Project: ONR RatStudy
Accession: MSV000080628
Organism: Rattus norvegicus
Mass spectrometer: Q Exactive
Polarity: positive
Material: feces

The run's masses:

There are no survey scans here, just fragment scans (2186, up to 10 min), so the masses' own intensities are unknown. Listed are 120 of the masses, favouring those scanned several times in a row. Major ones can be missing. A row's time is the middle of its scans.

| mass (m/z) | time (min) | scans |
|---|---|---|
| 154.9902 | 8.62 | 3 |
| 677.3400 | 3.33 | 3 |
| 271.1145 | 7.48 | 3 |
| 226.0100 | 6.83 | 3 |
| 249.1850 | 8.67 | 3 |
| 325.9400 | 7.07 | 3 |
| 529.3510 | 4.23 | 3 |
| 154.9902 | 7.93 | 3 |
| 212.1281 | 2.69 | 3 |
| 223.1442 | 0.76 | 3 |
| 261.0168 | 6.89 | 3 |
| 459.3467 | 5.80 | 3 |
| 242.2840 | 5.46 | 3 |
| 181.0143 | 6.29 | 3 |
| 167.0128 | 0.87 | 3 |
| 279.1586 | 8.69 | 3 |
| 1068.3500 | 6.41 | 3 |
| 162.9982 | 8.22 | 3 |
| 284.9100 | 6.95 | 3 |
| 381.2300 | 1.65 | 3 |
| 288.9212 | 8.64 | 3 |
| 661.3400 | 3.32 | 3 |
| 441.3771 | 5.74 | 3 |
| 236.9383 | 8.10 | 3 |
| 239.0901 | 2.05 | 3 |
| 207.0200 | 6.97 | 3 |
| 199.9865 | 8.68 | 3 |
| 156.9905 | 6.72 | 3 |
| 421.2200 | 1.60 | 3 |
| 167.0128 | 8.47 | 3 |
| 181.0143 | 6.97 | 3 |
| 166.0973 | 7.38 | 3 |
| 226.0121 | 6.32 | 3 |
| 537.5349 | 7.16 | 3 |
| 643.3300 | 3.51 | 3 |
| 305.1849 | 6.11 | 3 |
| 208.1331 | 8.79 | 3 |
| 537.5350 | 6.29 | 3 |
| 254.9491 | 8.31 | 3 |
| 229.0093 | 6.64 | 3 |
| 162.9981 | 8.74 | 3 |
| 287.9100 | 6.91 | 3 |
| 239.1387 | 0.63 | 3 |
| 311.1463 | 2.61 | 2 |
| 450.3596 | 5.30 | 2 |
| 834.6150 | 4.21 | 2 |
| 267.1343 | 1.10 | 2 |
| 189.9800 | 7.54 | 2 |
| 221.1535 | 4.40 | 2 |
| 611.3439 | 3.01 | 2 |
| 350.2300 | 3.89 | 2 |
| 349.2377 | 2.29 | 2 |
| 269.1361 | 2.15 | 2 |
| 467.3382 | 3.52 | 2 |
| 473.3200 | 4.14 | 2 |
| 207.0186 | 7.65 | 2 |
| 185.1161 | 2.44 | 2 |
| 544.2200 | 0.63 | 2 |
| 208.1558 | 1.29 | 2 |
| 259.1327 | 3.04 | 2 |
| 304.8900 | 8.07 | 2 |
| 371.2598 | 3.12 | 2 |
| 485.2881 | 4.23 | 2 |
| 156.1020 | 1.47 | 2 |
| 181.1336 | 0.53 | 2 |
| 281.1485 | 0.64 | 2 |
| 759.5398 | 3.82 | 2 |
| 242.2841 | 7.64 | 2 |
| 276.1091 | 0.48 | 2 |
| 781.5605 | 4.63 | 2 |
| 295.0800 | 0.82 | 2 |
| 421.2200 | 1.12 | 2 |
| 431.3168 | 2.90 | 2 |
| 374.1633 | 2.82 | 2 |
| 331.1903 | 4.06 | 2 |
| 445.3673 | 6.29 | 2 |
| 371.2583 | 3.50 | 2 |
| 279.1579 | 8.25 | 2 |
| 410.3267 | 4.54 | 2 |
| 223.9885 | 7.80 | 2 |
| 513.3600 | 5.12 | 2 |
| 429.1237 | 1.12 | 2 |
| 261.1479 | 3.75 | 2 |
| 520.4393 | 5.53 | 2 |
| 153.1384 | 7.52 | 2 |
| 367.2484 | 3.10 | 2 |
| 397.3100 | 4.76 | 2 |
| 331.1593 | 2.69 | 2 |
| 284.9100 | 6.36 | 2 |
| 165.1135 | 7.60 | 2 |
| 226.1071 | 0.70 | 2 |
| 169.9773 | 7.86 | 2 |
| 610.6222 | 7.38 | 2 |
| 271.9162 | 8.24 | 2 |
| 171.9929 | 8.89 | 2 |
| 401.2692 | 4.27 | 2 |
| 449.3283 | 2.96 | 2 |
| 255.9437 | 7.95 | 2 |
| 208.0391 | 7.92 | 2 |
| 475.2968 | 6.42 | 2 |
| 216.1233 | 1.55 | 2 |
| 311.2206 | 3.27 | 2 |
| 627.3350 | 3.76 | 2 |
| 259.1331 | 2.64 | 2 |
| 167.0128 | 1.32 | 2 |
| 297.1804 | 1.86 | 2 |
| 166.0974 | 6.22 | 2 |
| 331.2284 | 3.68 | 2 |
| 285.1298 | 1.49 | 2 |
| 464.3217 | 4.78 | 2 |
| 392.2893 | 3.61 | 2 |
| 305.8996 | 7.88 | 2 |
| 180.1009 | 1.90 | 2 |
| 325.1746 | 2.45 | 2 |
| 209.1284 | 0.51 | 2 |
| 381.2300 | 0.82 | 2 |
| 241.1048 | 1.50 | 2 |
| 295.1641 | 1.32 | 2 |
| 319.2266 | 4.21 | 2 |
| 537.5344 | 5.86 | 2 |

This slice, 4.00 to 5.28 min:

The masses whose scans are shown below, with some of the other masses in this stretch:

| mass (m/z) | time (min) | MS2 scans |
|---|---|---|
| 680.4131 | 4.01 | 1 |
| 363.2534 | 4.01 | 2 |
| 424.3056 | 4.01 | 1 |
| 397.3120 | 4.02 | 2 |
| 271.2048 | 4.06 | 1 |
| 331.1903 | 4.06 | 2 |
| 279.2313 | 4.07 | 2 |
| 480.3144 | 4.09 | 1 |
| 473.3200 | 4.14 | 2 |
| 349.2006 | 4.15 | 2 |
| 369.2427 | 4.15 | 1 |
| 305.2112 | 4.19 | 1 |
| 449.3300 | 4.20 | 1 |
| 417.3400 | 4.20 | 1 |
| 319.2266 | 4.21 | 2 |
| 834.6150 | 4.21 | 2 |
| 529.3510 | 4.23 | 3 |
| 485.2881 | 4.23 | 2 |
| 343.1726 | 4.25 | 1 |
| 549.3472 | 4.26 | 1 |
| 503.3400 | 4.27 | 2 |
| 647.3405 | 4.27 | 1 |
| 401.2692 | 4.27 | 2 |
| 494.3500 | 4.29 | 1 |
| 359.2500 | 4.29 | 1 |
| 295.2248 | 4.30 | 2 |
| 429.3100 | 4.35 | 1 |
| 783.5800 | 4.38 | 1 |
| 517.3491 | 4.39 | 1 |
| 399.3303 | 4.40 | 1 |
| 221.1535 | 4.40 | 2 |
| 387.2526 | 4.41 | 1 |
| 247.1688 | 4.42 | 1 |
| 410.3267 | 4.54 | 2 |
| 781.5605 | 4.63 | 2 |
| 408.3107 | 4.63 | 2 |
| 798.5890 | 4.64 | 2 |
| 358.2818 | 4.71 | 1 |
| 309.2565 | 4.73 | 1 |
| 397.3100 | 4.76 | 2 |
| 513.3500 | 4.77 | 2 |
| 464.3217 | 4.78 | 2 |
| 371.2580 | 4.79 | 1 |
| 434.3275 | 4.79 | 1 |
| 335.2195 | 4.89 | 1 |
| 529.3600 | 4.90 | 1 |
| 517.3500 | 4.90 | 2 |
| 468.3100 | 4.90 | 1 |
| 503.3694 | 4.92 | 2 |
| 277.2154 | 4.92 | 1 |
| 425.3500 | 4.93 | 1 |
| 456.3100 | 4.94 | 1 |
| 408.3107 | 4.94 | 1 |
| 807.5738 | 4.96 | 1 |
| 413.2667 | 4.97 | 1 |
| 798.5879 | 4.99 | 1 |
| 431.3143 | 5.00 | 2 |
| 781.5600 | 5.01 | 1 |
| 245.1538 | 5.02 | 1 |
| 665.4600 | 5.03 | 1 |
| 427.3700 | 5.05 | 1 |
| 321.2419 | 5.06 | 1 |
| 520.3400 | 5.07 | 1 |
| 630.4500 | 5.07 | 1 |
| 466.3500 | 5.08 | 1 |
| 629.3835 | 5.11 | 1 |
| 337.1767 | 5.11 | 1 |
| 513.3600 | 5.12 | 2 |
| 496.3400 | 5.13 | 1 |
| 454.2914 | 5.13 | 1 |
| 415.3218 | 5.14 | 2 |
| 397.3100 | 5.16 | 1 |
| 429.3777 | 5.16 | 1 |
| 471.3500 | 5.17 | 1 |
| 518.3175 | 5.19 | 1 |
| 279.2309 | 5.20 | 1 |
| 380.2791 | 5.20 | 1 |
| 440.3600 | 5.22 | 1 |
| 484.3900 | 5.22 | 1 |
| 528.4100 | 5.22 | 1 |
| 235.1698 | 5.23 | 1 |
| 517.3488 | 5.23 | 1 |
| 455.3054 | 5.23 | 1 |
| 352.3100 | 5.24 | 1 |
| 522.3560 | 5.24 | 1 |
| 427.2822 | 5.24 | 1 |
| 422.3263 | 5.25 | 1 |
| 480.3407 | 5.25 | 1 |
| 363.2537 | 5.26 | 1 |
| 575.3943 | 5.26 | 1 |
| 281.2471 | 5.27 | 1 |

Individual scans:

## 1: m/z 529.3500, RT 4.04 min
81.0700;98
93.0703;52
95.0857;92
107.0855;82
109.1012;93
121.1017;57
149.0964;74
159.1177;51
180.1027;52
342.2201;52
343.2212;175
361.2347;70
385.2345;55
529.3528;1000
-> Likely formula C30H50O6 ([M+Na]+, ion C30H50NaO6+). Confidence 0.82.
Peak formulas, by exact mass:
529.3528 precursor
385.2345 C22H34NaO4+
361.2347 C20H34NaO4+
159.1177 C12H15+
149.0964 C10H13O+
109.1012 C8H13+
107.0855 C8H11+
95.0857 C7H11+
93.0703 C7H9+
81.0700 C6H9+

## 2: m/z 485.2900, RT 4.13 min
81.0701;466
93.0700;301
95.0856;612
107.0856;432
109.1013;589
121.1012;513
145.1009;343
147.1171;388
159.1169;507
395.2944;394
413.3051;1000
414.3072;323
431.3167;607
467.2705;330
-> Low-mass fragments fit 159.1169 C12H15+, 147.1171 C11H15+, 145.1009 C11H13+, 109.1013 C8H13+, 107.0856 C8H11+, 95.0856 C7H11+, 93.0700 C7H9+, 81.0701 C6H9+.

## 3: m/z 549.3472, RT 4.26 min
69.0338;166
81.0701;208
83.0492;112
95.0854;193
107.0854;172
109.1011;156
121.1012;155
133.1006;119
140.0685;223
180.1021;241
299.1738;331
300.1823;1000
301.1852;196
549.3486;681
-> Low-mass fragments fit 109.1011 C8H13+, 107.0854 C8H11+, 95.0854 C7H11+, 81.0701 C6H9+.

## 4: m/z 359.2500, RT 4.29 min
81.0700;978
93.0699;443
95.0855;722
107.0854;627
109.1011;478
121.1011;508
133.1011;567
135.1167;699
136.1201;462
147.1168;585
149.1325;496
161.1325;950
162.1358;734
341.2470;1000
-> Low-mass fragments fit 161.1325 C12H17+, 149.1325 C11H17+, 147.1168 C11H15+, 135.1167 C10H15+, 109.1011 C8H13+, 107.0854 C8H11+, 95.0855 C7H11+, 93.0699 C7H9+, 81.0700 C6H9+.

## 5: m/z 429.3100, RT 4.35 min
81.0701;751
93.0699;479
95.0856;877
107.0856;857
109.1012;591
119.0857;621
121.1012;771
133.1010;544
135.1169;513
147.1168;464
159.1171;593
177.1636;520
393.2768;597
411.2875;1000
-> Low-mass fragments fit 159.1171 C12H15+, 147.1168 C11H15+, 135.1169 C10H15+, 119.0857 C9H11+, 109.1012 C8H13+, 107.0856 C8H11+, 95.0856 C7H11+, 93.0699 C7H9+, 81.0701 C6H9+.

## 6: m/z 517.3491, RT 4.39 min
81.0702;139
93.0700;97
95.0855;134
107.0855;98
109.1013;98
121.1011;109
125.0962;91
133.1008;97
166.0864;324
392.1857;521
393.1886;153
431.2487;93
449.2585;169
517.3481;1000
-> Likely formula C29H50O6 ([M+Na]+, ion C29H50NaO6+). A better scan would help confirm this. Confidence 0.88.
Peak formulas, by exact mass:
517.3481 precursor
125.0962 C8H13O+
109.1013 C8H13+
107.0855 C8H11+
95.0855 C7H11+
93.0700 C7H9+
81.0702 C6H9+
Possible structures for C29H50O6 [M+Na]+ (probability):
28-homobrassinolide, CCC(C(C)C)C(O)C(O)C(C)C1CCC2C3COC(=O)C4CC(O)C(O)CC4(C)C3CCC12C (0.09)
CC(C(O)C(O)C(C)C(C)(C)C)C1CCC2C3COC(=O)C4CC(O)C(O)CC4(C)C3CCC12C (0.04)
something else (0.87)

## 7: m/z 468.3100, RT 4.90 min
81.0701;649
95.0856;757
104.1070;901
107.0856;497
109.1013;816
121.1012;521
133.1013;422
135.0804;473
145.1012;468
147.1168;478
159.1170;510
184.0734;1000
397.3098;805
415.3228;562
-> lysophosphatidylcholine; LPC 14:0; C22H46NO7P; [M+H]+.
Peak formulas, by exact mass:
397.3098 C20H46O5P+ loss of C2HNO2
184.0734 C5H15NO4P+
159.1170 C12H15+
147.1168 C11H15+
145.1012 C11H13+
135.0804 C9H11O+
109.1013 C8H13+
107.0856 C8H11+
104.1070 C5H14NO+
95.0856 C7H11+
81.0701 C6H9+

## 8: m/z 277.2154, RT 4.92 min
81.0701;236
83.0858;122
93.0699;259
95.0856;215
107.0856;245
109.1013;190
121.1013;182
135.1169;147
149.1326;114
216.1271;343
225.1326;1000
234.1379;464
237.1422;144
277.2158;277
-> Composition C18H29O2+; not identified further. Confidence 1.00.
Peak formulas, by exact mass:
277.2158 precursor
149.1326 C11H17+
135.1169 C10H15+
109.1013 C8H13+
107.0856 C8H11+
95.0856 C7H11+
93.0699 C7H9+
83.0858 C6H11+
81.0701 C6H9+

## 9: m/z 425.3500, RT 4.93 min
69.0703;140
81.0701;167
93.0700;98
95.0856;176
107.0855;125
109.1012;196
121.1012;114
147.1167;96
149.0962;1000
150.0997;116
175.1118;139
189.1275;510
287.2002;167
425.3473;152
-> Low-mass fragments fit 147.1167 C11H15+, 109.1012 C8H13+, 107.0855 C8H11+, 95.0856 C7H11+, 93.0700 C7H9+, 81.0701 C6H9+, 69.0703 C5H9+. Candidate ion formulas, none certain: C28H45N2O+ 0.08. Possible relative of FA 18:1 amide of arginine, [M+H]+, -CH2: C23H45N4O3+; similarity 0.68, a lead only.

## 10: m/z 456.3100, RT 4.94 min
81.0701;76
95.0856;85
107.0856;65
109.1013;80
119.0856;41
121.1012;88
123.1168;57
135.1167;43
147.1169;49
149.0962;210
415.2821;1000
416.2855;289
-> Candidate ion formulas, none certain: C28H42NO4+ 0.56. If C28H42NO4+: assigned ions: 415.2821 C26H39O4+, 149.0962 C10H13O+, 147.1169 C11H15+, 135.1167 C10H15+, 123.1168 C9H15+, 119.0856 C9H11+, 109.1013 C8H13+, 107.0856 C8H11+, 95.0856 C7H11+, 81.0701 C6H9+.

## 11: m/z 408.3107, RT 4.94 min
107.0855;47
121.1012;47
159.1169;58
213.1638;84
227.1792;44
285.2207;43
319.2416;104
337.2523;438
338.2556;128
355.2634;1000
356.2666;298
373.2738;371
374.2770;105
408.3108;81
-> Tentatively 7alpha-hydroxy-3-oxo-5beta-cholan-24-oate, CC(CCC(=O)O)C1CCC2C3C(O)CC4CC(=O)CCC4(C)C3CCC12C or a related isomer (C24H38O4, [M+NH4]+). Confidence 0.68. Class: Steroids and steroid derivatives.
Peak formulas, by exact mass:
408.3108 precursor
373.2738 C24H37O3+ loss of H2O + NH3
355.2634 C24H35O2+ loss of 2 H2O + NH3
337.2523 C24H33O+
319.2416 C24H31+
213.1638 C16H21+
159.1169 C12H15+
107.0855 C8H11+
Possible structures for C24H38O4 [M+NH4]+ (probability):
7alpha-hydroxy-3-oxo-5beta-cholan-24-oate, CC(CCC(=O)O)C1CCC2C3C(O)CC4CC(=O)CCC4(C)C3CCC12C (0.41)
12alpha-hydroxy-3-oxo-5beta-cholan-24-oate, CC(CCC(=O)O)C1CCC2C3CCC4CC(=O)CCC4(C)C3CC(O)C12C (0.24)
3beta-Hydroxy-11-oxo-5beta-cholan-24-oic Acid, CC(CCC(=O)O)C1CCC2C3CCC4CC(O)CCC4(C)C3C(=O)CC12C (0.06)
CC(CCC(=O)O)C1CCC2C3CC(=O)C4CC(O)CCC4(C)C3CCC12C (0.05)
something else (0.24)

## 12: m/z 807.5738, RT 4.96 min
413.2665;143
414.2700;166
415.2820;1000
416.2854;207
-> Composition C48H80NaO8+; not identified further. Confidence 1.00. Class: Steroids and steroid derivatives.

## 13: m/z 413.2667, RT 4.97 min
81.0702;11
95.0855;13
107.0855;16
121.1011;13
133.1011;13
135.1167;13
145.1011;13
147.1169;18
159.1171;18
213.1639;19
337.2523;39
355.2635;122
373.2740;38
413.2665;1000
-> Comes out with scan 11, and together they fit one molecule, C24H38O4, as [M+NH4]+ there and [M+Na]+ here. That would make the ion C24H38NaO4+.
Peak formulas, by exact mass:
413.2665 precursor
355.2635 C24H35O2+
213.1639 C16H21+
159.1171 C12H15+
147.1169 C11H15+
145.1011 C11H13+
135.1167 C10H15+
107.0855 C8H11+
95.0855 C7H11+
81.0702 C6H9+

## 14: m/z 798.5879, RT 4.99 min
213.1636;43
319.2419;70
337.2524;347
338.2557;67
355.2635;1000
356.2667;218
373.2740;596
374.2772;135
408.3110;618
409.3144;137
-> Appears at about the same time as scan 11, and the two masses fit one molecule, C24H38O4, as [M+NH4]+ there and [2M+NH4]+ here. Tentatively 7alpha-hydroxy-3-oxo-5beta-cholan-24-oate, CC(CCC(=O)O)C1CCC2C3C(O)CC4CC(=O)CCC4(C)C3CCC12C or a related isomer (C24H38O4, [2M+NH4]+). Confidence 0.62. Class: Steroids and steroid derivatives. This ion alone may not settle the call.
Peak formulas, by exact mass:
408.3110 C24H42NO4+
373.2740 C24H37O3+
355.2635 C24H35O2+
337.2524 C24H33O+
319.2419 C24H31+
213.1636 C16H21+

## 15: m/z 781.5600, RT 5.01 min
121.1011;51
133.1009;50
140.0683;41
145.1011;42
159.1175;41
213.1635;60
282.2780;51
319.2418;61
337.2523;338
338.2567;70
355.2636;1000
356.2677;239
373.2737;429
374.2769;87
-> Appears at about the same time as scan 11, and together they fit one molecule, C24H38O4, as [M+NH4]+ there and [2M+H]+ here. The ion is then C48H77O8+.
Peak formulas, by exact mass:
373.2737 C24H37O3+
355.2636 C24H35O2+
337.2523 C24H33O+
319.2418 C24H31+
213.1635 C16H21+
159.1175 C12H15+
145.1011 C11H13+

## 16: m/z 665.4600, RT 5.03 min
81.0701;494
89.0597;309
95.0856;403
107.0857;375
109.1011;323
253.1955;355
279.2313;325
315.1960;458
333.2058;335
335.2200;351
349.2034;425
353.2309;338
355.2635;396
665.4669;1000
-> Low-mass fragments fit 109.1011 C8H13+, 107.0857 C8H11+, 95.0856 C7H11+, 89.0597 C4H9O2+, 81.0701 C6H9+. Possible markers: 89.0597 (polyethylene glycol unit). Candidate ion formulas, none certain: C38H65O9+ 0.25.

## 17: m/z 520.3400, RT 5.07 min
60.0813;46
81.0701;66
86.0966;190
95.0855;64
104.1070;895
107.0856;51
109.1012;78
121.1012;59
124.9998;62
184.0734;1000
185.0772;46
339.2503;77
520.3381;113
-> Fragments are those of a lysophosphatidylcholine. Mass fits LPC 18:2, C26H50NO7P, as [M+H]+.
Peak formulas, by exact mass:
520.3381 precursor
184.0734 C5H15NO4P+
124.9998 C2H6O4P+
109.1012 C8H13+
107.0856 C8H11+
104.1070 C5H14NO+
95.0855 C7H11+
86.0966 C5H12N+
81.0701 C6H9+
60.0813 C3H10N+

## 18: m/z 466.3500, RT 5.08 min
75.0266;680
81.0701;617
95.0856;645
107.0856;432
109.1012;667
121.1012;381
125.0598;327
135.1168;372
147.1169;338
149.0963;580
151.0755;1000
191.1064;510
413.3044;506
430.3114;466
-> Composition C27H48NO5+; not identified further. Confidence 0.92.
Peak formulas, by exact mass:
413.3044 C27H41O3+ loss of 2 H2O + NH3
191.1064 C12H15O2+
151.0755 C9H11O2+
149.0963 C10H13O+
147.1169 C11H15+
135.1168 C10H15+
125.0598 C7H9O2+
109.1012 C8H13+
107.0856 C8H11+
95.0856 C7H11+
81.0701 C6H9+

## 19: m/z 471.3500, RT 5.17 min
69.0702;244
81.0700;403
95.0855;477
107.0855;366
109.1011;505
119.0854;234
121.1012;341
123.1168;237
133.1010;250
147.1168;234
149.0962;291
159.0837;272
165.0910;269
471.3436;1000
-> Composition C30H47O4+; not identified further. Confidence 1.00.
Peak formulas, by exact mass:
471.3436 precursor
165.0910 C10H13O2+
149.0962 C10H13O+
147.1168 C11H15+
123.1168 C9H15+
119.0854 C9H11+
109.1011 C8H13+
107.0855 C8H11+
95.0855 C7H11+
81.0700 C6H9+
69.0702 C5H9+
Possible structures for C30H46O4 [M+H]+ (probability):
enoxolone, CC1(C(=O)O)CCC2(C)CCC3(C)C(=CC(=O)C4C5(C)CCC(O)C(C)(C)C5CCC43C)C2C1 (0.46)
11-Keto-beta-boswellic acid, CC1CCC2(C)CCC3(C)C(=CC(=O)C4C5(C)CCC(O)C(C)(C(=O)O)C5CCC43C)C2C1C (0.05)
something else (0.49)

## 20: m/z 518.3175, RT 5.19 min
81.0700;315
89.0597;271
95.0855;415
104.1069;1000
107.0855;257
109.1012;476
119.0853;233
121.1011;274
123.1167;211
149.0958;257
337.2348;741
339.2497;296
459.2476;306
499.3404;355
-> Low-mass fragments fit 123.1167 C9H15+, 119.0853 C9H11+, 109.1012 C8H13+, 107.0855 C8H11+, 104.1069 C5H14NO+, 95.0855 C7H11+, 89.0597 C4H9O2+, 81.0700 C6H9+. Possible markers: 104.1069 (choline), 89.0597 (polyethylene glycol unit).

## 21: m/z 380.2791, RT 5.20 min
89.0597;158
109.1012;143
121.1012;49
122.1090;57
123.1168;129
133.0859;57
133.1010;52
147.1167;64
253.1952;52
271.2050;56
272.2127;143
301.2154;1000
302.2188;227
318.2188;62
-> Composition C22H38NO4+; not identified further. Confidence 0.98.
Peak formulas, by exact mass:
301.2154 C20H29O2+
272.2127 C19H28O+•
271.2050 C19H27O+
253.1952 C19H25+
147.1167 C11H15+
123.1168 C9H15+
109.1012 C8H13+

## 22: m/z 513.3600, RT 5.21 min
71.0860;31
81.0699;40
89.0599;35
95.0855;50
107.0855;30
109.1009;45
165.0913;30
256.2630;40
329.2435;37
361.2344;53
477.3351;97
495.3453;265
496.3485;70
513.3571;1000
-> Best ion formula, uncertain: C32H49O5+. A better scan would help confirm this. Confidence 0.65.
Peak formulas, by exact mass:
513.3571 precursor
495.3453 C32H47O4+ loss of H2O
477.3351 C32H45O3+ loss of 2 H2O
165.0913 C10H13O2+
109.1009 C8H13+
107.0855 C8H11+
95.0855 C7H11+
81.0699 C6H9+
71.0860 C5H11+
Possible structures for C32H48O5 [M+H]+ (probability):
AKBA, CC(=O)OC1CCC2(C)C(CCC3(C)C2C(=O)C=C2C4C(C)C(C)CCC4(C)CCC23C)C1(C)C(=O)O (0.18)
something else (0.82)

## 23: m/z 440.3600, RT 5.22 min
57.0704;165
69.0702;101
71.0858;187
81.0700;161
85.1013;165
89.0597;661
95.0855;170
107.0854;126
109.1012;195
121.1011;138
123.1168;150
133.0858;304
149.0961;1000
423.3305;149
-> Likely formula C22H46O7 ([M+NH4]+, ion C22H50NO7+). Confidence 0.92. Class: Organooxygen compounds. A better scan would help confirm this.
Peak formulas, by exact mass:
423.3305 C22H47O7+ loss of NH3
149.0961 C10H13O+
123.1168 C9H15+
109.1012 C8H13+
107.0854 C8H11+
95.0855 C7H11+
89.0597 C4H9O2+
85.1013 C6H13+
81.0700 C6H9+
71.0858 C5H11+
69.0702 C5H9+
57.0704 C4H9+
Possible structures for C22H46O7 [M+NH4]+ (probability):
CCCCCCCCCCOCCOCCOCCOCCOCCOCCO (0.41)
CC(C)CCCCCCCOCCOCCOCCOCCOCCOCCO (0.05)
something else (0.54)

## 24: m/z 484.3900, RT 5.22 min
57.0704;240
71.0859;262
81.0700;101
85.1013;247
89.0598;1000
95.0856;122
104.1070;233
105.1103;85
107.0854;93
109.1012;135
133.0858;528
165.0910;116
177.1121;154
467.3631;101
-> Precursor loses NH3 to 467.3631. Low-mass fragments fit 109.1012 C8H13+, 107.0854 C8H11+, 104.1070 C5H14NO+, 95.0856 C7H11+, 89.0598 C4H9O2+, 85.1013 C6H13+, 81.0700 C6H9+, 71.0859 C5H11+, 57.0704 C4H9+. Possible markers: 104.1070 (choline), 89.0598 (polyethylene glycol unit).

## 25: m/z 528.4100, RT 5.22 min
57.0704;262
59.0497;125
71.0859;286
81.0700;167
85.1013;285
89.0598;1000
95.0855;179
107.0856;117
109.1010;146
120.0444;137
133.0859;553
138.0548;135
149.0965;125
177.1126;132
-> Tentatively CCCCCCCCCCOCCOCCOCCOCCOCCOCCOCCOCCO or a related isomer (C26H54O9, [M+NH4]+). Confidence 0.68.
Peak formulas, by exact mass:
177.1126 C8H17O4+
149.0965 C10H13O+
109.1010 C8H13+
107.0856 C8H11+
95.0855 C7H11+
89.0598 C4H9O2+
85.1013 C6H13+
81.0700 C6H9+
71.0859 C5H11+
59.0497 C3H7O+
57.0704 C4H9+

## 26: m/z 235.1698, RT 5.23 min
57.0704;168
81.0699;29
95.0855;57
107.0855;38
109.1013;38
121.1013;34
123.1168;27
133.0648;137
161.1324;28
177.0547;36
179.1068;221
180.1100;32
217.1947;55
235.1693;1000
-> Likely formula C15H22O2 ([M+H]+, ion C15H23O2+). Confidence 0.93.
Peak formulas, by exact mass:
235.1693 precursor
179.1068 C11H15O2+ loss of C4H8
161.1324 C12H17+ loss of C3H6O2
133.0648 C9H9O+
123.1168 C9H15+
109.1013 C8H13+
107.0855 C8H11+
95.0855 C7H11+
81.0699 C6H9+
57.0704 C4H9+
Possible structures for C15H22O2 [M+H]+ (probability):
3,5-Di-tert-butylsalicylaldehyde, CC(C)(C)c1cc(C=O)c(O)c(C(C)(C)C)c1 (0.28)
3,5-Ditert-butyl-4-hydroxybenzaldehyde, CC(C)(C)c1cc(C=O)cc(C(C)(C)C)c1O (0.15)
3,5-Di-tert-butylbenzoic acid, CC(C)(C)c1cc(C(=O)O)cc(C(C)(C)C)c1 (0.03)
something else (0.54)

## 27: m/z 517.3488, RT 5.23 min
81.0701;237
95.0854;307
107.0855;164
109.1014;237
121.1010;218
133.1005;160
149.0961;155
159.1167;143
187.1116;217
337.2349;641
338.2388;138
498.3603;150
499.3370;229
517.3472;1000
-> Best ion formula, uncertain: C29H50NaO6+. A better scan would help confirm this. Confidence 0.51.
Peak formulas, by exact mass:
517.3472 precursor
499.3370 C29H48NaO5+ loss of H2O
187.1116 C13H15O+
159.1167 C12H15+
149.0961 C10H13O+
109.1014 C8H13+
107.0855 C8H11+
95.0854 C7H11+
81.0701 C6H9+

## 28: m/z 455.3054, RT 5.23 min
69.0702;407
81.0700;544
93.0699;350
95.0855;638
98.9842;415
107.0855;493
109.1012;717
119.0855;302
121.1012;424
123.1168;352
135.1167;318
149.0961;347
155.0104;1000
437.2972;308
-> Precursor loses H2O to 437.2972. Low-mass fragments fit 135.1167 C10H15+, 123.1168 C9H15+, 119.0855 C9H11+, 109.1012 C8H13+, 107.0855 C8H11+, 95.0855 C7H11+, 93.0699 C7H9+, 81.0700 C6H9+, 69.0702 C5H9+. Candidate ion formulas, none certain: C22H49O5P2+ 0.12.

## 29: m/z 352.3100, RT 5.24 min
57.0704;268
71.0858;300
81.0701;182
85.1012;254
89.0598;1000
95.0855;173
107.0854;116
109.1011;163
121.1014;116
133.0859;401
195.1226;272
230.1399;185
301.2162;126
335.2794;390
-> Low-mass fragments fit 109.1011 C8H13+, 107.0854 C8H11+, 95.0855 C7H11+, 89.0598 C4H9O2+, 85.1012 C6H13+, 81.0701 C6H9+, 71.0858 C5H11+, 57.0704 C4H9+. Possible markers: 89.0598 (polyethylene glycol unit).

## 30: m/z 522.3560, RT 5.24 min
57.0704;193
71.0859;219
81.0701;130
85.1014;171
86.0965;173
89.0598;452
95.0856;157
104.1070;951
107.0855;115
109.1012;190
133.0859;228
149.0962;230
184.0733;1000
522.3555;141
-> [M+H]+ of LPC 18:1, C26H52NO7P (rule-based lipid annotation).
Peak formulas, by exact mass:
522.3555 precursor
184.0733 C5H15NO4P+
149.0962 C10H13O+
109.1012 C8H13+
107.0855 C8H11+
104.1070 C5H14NO+
95.0856 C7H11+
86.0965 C5H12N+
85.1014 C6H13+
81.0701 C6H9+
71.0859 C5H11+
57.0704 C4H9+

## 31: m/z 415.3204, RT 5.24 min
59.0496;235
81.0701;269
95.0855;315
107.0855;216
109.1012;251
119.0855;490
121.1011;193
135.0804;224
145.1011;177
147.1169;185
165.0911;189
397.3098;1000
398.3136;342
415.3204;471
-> Likely formula C27H46O5 ([M+H-2H2O]+, ion C27H43O3+). Confidence 0.70. Class: Steroids and steroid derivatives.
Peak formulas, by exact mass:
415.3204 precursor
397.3098 C27H41O2+ loss of H2O
165.0911 C10H13O2+
147.1169 C11H15+
145.1011 C11H13+
135.0804 C9H11O+
119.0855 C9H11+
109.1012 C8H13+
107.0855 C8H11+
95.0855 C7H11+
81.0701 C6H9+
59.0496 C3H7O+
Possible structures for C27H46O5 [M+H-2H2O]+ (probability):
trihydroxycholestanoic acid, CC(CCCC(C)C1CCC2C3C(O)CC4CC(O)CCC4(C)C3CC(O)C12C)C(=O)O (0.14)
something else (0.86)

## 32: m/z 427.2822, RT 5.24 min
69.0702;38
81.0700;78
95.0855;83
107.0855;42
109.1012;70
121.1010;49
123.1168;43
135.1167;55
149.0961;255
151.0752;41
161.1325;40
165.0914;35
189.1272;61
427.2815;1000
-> Likely formula C25H40O4 ([M+Na]+, ion C25H40NaO4+). Confidence 0.78.
Peak formulas, by exact mass:
427.2815 precursor
189.1272 C13H17O+
165.0914 C10H13O2+
161.1325 C12H17+
151.0752 C9H11O2+
149.0961 C10H13O+
135.1167 C10H15+
123.1168 C9H15+
109.1012 C8H13+
107.0855 C8H11+
95.0855 C7H11+
81.0700 C6H9+
69.0702 C5H9+

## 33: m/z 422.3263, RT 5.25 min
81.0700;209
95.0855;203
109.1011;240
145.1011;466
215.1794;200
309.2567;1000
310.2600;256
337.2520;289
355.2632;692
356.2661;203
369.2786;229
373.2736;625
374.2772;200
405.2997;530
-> Comes out with scan 32, and the two masses fit one molecule, C25H40O4, as [M+Na]+ there and [M+NH4]+ here. So this ion is probably C25H44NO4+.
Peak formulas, by exact mass:
405.2997 C25H41O4+ loss of NH3
373.2736 C24H37O3+
369.2786 C25H37O2+ loss of 2 H2O + NH3
355.2632 C24H35O2+
337.2520 C24H33O+
309.2567 C23H33+
215.1794 C16H23+
145.1011 C11H13+
109.1011 C8H13+
95.0855 C7H11+
81.0700 C6H9+

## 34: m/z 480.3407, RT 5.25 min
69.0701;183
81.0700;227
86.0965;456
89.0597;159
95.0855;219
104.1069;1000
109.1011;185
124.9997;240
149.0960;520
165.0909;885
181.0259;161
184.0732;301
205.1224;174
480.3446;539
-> Low-mass fragments fit 109.1011 C8H13+, 104.1069 C5H14NO+, 95.0855 C7H11+, 89.0597 C4H9O2+, 86.0965 C5H12N+, 81.0700 C6H9+, 69.0701 C5H9+. Possible markers: 104.1069 (choline), 89.0597 (polyethylene glycol unit). Candidate ion formulas, none certain: C26H46N3O5+ 0.14. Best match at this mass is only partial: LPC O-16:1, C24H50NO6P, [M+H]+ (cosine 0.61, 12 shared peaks).

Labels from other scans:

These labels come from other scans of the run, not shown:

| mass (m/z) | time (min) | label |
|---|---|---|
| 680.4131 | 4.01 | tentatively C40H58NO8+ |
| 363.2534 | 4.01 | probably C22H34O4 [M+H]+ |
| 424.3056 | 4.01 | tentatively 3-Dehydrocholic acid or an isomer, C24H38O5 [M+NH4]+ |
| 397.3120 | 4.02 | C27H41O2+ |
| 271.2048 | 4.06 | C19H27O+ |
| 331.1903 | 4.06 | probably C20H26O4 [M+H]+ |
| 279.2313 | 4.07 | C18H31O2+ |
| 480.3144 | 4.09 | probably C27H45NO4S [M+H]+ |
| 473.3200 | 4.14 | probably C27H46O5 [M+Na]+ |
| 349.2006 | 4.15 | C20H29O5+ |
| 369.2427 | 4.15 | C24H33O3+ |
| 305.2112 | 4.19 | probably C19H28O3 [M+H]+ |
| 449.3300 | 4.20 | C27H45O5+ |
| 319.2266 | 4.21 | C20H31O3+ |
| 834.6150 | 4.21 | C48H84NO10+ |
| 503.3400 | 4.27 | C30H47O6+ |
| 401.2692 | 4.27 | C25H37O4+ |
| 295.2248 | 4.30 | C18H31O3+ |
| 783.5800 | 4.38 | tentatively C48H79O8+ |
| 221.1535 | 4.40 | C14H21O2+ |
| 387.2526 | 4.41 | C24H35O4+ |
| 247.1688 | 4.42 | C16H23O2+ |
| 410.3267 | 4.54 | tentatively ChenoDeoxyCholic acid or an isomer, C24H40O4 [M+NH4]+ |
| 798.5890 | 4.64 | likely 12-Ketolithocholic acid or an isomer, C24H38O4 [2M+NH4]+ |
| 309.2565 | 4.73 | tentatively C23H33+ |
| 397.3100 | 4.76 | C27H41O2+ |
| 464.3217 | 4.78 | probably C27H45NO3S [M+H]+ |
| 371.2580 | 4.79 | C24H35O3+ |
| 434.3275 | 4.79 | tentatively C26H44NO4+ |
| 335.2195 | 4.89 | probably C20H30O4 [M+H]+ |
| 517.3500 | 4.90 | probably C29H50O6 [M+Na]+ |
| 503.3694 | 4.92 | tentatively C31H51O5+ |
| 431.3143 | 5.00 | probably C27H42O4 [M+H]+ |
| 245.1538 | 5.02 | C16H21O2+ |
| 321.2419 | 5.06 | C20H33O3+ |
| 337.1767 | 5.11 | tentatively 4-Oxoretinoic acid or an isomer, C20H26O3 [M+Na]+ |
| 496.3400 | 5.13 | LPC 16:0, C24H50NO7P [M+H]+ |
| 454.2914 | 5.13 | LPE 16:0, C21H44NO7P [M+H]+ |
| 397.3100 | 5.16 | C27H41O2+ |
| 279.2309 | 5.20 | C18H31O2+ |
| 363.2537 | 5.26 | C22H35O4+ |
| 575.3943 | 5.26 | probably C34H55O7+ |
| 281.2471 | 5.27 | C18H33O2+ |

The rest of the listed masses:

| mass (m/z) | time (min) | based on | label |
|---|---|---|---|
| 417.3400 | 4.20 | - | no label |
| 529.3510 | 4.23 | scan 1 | probably C30H50O6 [M+Na]+ |
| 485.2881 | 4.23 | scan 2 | no label |
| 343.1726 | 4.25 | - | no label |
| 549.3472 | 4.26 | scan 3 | no label |
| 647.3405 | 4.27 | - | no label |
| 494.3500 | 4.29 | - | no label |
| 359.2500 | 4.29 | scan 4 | no label |
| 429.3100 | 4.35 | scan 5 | no label |
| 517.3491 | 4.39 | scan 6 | probably C29H50O6 [M+Na]+ |
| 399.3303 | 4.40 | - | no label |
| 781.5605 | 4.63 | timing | probably [2M+H]+ of the molecule that gives 798.5890 (likely 12-Ketolithocholic acid or an isomer) |
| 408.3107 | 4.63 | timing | probably [M+NH4]+ of the molecule that gives 798.5890 (likely 12-Ketolithocholic acid or an isomer) |
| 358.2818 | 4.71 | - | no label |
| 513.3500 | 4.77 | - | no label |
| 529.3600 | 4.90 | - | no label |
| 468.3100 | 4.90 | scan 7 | LPC 14:0, C22H46NO7P [M+H]+ |
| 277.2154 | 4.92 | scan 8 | C18H29O2+ |
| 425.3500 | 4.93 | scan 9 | no label |
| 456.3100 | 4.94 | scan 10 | no label |
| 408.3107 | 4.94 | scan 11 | tentatively 7alpha-hydroxy-3-oxo-5beta-cholan-24-oate or an isomer, C24H38O4 [M+NH4]+ |
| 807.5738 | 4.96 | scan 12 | C48H80NaO8+ |
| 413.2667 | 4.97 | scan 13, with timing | probably [M+Na]+ of the molecule that gives 408.3107 (tentatively 7alpha-hydroxy-3-oxo-5beta-cholan-24-oate or an isomer) |
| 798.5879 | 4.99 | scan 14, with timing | probably [2M+NH4]+ of the molecule that gives 408.3107 (tentatively 7alpha-hydroxy-3-oxo-5beta-cholan-24-oate or an isomer) |
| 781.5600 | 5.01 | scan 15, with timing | probably [2M+H]+ of the molecule that gives 408.3107 (tentatively 7alpha-hydroxy-3-oxo-5beta-cholan-24-oate or an isomer) |
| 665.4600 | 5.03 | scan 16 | no label |
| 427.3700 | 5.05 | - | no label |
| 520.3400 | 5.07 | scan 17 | LPC 18:2, C26H50NO7P [M+H]+ |
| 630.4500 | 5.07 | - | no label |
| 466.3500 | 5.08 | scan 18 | C27H48NO5+ |
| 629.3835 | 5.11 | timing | probably [2M+H]+ of the molecule that gives 337.1767 (tentatively 4-Oxoretinoic acid or an isomer) |
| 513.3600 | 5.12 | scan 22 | tentatively C32H49O5+ |
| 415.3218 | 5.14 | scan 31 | probably C27H46O5 [M+H-2H2O]+ |
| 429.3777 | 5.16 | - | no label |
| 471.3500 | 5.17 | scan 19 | C30H47O4+ |
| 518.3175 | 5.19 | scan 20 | no label |
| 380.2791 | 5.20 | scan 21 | C22H38NO4+ |
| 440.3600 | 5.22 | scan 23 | probably C22H46O7 [M+NH4]+ |
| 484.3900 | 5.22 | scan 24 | no label |
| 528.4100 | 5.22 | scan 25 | tentatively CCCCCCCCCCOCCOCCOCCOCCOCCOCCOCCOCCO or an isomer, C26H54O9 [M+NH4]+, usually a lab contaminant |
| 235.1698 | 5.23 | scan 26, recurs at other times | probably C15H22O2 [M+H]+ (perhaps background, or a peak's tail) |
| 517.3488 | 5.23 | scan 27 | tentatively C29H50NaO6+ |
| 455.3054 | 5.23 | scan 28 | no label |
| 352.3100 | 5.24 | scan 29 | no label |
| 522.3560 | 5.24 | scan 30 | LPC 18:1, C26H52NO7P [M+H]+ |
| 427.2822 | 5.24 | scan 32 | probably C25H40O4 [M+Na]+ |
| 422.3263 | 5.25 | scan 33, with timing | probably [M+NH4]+ of the molecule that gives 427.2822 (C25H40O4) |
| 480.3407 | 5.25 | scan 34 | no label |

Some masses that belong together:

- At 4.64 min, 3 masses probably come from one molecule, likely 12-Ketolithocholic acid or an isomer (C24H38O4): 798.5890 [2M+NH4]+, 408.3107 [M+NH4]+ and 781.5605 [2M+H]+.
- At 4.94 min, 4 masses probably come from one molecule, tentatively 7alpha-hydroxy-3-oxo-5beta-cholan-24-oate or an isomer (C24H38O4): 408.3107 [M+NH4]+, 413.2667 [M+Na]+, 781.5600 [2M+H]+ and 798.5879 [2M+NH4]+.
- At 5.11 min, 2 masses probably come from one molecule, tentatively 4-Oxoretinoic acid or an isomer (C20H26O3): 337.1767 [M+Na]+ and 629.3835 [2M+H]+.
- At 5.24 min, 2 masses probably come from one molecule, C25H40O4: 427.2822 [M+Na]+ and 422.3263 [M+NH4]+.